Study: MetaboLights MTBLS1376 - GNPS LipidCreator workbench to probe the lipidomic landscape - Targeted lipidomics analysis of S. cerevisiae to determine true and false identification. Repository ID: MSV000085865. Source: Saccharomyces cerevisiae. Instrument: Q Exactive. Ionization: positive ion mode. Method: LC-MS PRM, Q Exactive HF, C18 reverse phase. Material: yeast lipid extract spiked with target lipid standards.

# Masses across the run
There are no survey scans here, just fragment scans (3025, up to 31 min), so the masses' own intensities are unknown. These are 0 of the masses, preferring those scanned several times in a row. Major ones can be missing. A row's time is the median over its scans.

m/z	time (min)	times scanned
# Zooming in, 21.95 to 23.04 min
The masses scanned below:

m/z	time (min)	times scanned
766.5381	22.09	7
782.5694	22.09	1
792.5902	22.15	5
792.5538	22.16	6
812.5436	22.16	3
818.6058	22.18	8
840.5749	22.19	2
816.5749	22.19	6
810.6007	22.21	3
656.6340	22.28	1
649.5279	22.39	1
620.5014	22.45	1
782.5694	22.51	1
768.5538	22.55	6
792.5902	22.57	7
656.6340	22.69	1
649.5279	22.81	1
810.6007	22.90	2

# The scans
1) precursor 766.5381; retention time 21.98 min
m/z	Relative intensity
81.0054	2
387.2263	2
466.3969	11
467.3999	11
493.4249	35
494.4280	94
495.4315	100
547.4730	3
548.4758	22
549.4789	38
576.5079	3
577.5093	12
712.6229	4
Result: Best ion formula, uncertain: C43H77NO8P+. (p = 0.58).
Fragment ions: 493.4249 C31H57O4+

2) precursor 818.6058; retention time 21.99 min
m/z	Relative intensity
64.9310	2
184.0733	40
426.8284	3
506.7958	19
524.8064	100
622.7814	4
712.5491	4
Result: Best ion formula, uncertain: C48H85NO7P+. This scan alone may not settle the call. Some main peaks are unassigned, so the spectrum may be mixed.

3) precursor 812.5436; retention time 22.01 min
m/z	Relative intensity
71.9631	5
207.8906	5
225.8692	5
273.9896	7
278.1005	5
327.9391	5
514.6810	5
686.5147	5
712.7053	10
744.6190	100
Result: Best ion formula, uncertain: C44H79NO10P+. Some main peaks are unassigned, so the spectrum may be mixed.

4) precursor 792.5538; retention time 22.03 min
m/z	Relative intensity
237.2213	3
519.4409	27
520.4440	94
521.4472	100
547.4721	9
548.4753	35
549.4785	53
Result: Best ion formula, uncertain: C45H79NO8P+. (p = 0.58).
Fragment ions: 519.4409 C33H59O4+; 547.4721 C35H63O4+

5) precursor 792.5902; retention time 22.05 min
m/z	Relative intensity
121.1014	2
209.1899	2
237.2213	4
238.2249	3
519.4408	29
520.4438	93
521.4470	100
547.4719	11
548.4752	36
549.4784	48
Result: Best ion formula, uncertain: C46H83NO7P+.

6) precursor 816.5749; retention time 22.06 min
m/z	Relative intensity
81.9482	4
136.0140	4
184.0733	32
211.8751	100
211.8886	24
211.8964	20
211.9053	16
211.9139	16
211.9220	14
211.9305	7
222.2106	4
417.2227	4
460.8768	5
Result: Best ion formula, uncertain: C44H83NO10P+. The call may need more than this one scan. Some main peaks are unassigned, so the spectrum may be mixed.

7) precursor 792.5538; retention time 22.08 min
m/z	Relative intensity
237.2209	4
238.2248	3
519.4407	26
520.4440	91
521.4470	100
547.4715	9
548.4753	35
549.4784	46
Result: Best ion formula, uncertain: C45H79NO8P+.

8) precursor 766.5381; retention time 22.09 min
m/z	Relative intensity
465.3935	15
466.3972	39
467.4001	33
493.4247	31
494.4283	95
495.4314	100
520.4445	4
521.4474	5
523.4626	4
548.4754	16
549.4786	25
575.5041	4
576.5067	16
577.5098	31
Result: Best ion formula, uncertain: C43H77NO8P+.

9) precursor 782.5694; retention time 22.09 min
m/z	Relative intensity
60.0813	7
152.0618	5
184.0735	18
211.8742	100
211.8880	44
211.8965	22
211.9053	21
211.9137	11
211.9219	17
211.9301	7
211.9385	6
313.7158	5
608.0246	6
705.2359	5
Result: Best ion formula, uncertain: C44H81NO8P+. Some main peaks are unassigned, so the spectrum may be mixed.

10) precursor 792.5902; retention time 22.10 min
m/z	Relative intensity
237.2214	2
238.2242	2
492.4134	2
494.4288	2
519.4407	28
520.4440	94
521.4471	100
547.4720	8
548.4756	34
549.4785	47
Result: Best ion formula, uncertain: C46H83NO7P+. (p = 0.59).
Fragment ions: 519.4407 C33H59O4+; 547.4720 C35H63O4+

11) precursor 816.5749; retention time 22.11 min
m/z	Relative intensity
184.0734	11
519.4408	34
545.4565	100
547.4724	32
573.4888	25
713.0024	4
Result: A weak lead: PS 38:2, C44H82NO10P, [M+H]+. (p = 0.62).
Fragment ions: 519.4408 C33H59O4+; 545.4565 C35H61O4+; 547.4724 C35H63O4+; 573.4888 C37H65O4+

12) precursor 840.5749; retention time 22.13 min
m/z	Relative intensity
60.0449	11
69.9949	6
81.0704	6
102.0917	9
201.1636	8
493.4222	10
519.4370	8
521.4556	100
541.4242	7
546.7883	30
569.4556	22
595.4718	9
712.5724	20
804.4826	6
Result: Best ion formula, uncertain: C46H83NO10P+.
Fragment ions: 81.0704 C6H9+; 201.1636 C15H21+; 521.4556 C33H61O4+

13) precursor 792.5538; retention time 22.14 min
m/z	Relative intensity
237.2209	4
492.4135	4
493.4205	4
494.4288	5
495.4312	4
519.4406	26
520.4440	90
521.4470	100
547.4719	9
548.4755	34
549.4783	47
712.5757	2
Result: Best ion formula, uncertain: C45H79NO8P+.

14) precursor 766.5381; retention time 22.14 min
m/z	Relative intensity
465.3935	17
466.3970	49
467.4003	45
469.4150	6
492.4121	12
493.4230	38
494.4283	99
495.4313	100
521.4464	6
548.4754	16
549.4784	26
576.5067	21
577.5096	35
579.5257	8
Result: Best ion formula, uncertain: C43H77NO8P+.

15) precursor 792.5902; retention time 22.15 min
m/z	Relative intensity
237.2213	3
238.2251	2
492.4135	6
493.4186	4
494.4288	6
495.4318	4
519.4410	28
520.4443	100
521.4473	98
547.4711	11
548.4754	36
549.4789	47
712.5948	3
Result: Best ion formula, uncertain: C46H83NO7P+. (p = 0.59).
Fragment ions: 519.4410 C33H59O4+; 547.4711 C35H63O4+

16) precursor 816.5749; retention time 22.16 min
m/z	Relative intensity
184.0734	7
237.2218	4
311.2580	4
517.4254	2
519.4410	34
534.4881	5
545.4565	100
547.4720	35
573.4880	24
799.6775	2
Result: Best ion formula, uncertain: C44H83NO10P+. (p = 0.62).
Fragment ions: 519.4410 C33H59O4+; 534.4881 C34H64NO3+; 545.4565 C35H61O4+; 547.4720 C35H63O4+; 573.4880 C37H65O4+

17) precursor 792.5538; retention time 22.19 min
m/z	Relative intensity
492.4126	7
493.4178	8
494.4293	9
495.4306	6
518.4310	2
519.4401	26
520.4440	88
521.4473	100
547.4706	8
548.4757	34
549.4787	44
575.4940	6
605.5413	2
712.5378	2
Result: Best ion formula, uncertain: C45H79NO8P+. (p = 0.58).
Fragment ions: 519.4401 C33H59O4+

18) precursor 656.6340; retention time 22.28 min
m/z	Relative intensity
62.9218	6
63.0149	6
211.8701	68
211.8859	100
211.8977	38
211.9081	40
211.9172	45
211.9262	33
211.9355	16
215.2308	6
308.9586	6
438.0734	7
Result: Reads as inorganic or metal-containing ion. (p = 0.80)

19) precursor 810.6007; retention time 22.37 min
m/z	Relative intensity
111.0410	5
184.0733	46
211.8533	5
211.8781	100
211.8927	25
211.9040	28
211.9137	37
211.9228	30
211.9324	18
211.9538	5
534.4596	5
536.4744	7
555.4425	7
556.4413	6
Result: The ion is C46H85NO8P+.

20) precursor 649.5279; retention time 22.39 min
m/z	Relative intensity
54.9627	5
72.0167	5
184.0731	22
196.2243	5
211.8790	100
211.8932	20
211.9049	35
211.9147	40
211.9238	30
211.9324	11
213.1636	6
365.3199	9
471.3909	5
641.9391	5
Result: Best ion formula, uncertain: C35H74N2O6P+. Some main peaks are unassigned, so the spectrum may be mixed.

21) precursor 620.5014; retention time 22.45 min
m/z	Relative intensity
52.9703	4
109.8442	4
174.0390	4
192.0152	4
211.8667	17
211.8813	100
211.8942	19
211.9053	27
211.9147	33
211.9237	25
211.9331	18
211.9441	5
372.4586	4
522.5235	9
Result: Best ion formula, uncertain: C34H71NO6P+. This scan alone may not settle the call. Some main peaks are unassigned, so the spectrum may be mixed.

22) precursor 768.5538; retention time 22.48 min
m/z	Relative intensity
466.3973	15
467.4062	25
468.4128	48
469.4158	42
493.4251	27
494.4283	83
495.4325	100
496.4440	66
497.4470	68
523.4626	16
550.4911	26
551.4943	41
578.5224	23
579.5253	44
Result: A weak lead: PA 40:5, C43H75O8P, [M+NH4]+.

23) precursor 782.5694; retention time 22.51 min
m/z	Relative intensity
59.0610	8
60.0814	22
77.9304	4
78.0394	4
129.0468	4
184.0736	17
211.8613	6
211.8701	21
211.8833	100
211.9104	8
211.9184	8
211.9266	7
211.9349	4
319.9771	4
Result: Best ion formula, uncertain: C44H81NO8P+. Some main peaks are unassigned, so the spectrum may be mixed.

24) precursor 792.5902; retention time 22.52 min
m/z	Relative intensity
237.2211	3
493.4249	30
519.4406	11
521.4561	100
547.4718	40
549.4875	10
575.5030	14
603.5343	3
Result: Best ion formula, uncertain: C46H83NO7P+. Another ion of the same compound would help confirm this. (p = 0.51).
Fragment ions: 493.4249 C31H57O4+; 519.4406 C33H59O4+; 521.4561 C33H61O4+; 547.4718 C35H63O4+; 549.4875 C35H65O4+; 575.5030 C37H67O4+

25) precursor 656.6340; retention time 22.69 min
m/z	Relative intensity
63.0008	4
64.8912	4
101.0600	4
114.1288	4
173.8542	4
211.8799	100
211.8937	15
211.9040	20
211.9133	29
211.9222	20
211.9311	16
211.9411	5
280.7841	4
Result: Reads as inorganic or metal-containing ion. (p = 0.80)

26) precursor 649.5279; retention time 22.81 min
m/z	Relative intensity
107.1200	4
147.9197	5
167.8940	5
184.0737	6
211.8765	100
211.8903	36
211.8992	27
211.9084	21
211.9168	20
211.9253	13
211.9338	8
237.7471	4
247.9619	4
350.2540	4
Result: Best ion formula, uncertain: C35H74N2O6P+. Some main peaks are unassigned, so the spectrum may be mixed.

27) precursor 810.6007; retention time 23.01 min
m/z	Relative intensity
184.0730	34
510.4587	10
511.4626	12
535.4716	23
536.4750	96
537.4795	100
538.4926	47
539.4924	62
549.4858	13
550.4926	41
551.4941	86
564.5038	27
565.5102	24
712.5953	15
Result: Likely formula C46H84NO8P ([M+H]+, ion C46H85NO8P+). (p = 0.91). Likely class: Glycerophospholipids.
Fragment ions: 535.4716 C34H63O4+

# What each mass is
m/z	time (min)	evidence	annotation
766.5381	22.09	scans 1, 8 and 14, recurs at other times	tentatively C43H77NO8P+ (perhaps background, or a peak's tail)
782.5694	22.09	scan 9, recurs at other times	tentatively C44H81NO8P+ (the spectrum may be mixed) (perhaps background, or a peak's tail)
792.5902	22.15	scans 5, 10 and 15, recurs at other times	tentatively C46H83NO7P+ (perhaps background, or a peak's tail)
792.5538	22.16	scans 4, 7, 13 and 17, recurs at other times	tentatively C45H79NO8P+ (perhaps background, or a peak's tail)
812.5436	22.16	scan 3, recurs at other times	tentatively C44H79NO10P+ (the spectrum may be mixed) (perhaps background, or a peak's tail)
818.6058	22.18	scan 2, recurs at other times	tentatively C48H85NO7P+ (the spectrum may be mixed) (perhaps background, or a peak's tail)
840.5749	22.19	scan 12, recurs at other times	tentatively C46H83NO10P+ (perhaps background, or a peak's tail)
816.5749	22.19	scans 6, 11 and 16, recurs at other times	tentatively PS 38:2, C44H82NO10P [M+H]+ (perhaps background, or a peak's tail)
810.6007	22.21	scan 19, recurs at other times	probably C46H85NO8P+ (perhaps background, or a peak's tail)
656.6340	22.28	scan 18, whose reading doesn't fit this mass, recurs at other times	unknown (perhaps background, or a peak's tail)
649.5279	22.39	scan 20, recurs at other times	tentatively C35H74N2O6P+ (the spectrum may be mixed) (perhaps background, or a peak's tail)
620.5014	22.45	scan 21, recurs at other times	tentatively C34H71NO6P+ (the spectrum may be mixed) (perhaps background, or a peak's tail)
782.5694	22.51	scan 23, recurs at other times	tentatively C44H81NO8P+ (the spectrum may be mixed) (perhaps background, or a peak's tail)
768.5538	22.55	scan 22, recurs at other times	tentatively PA 40:5, C43H75O8P [M+NH4]+ (perhaps background, or a peak's tail)
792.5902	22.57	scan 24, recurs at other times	tentatively C46H83NO7P+ (perhaps background, or a peak's tail)
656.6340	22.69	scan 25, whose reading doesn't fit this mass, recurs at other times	unknown (perhaps background, or a peak's tail)
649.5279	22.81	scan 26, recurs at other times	tentatively C35H74N2O6P+ (the spectrum may be mixed) (perhaps background, or a peak's tail)
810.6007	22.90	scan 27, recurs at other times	probably C46H84NO8P [M+H]+ (perhaps background, or a peak's tail)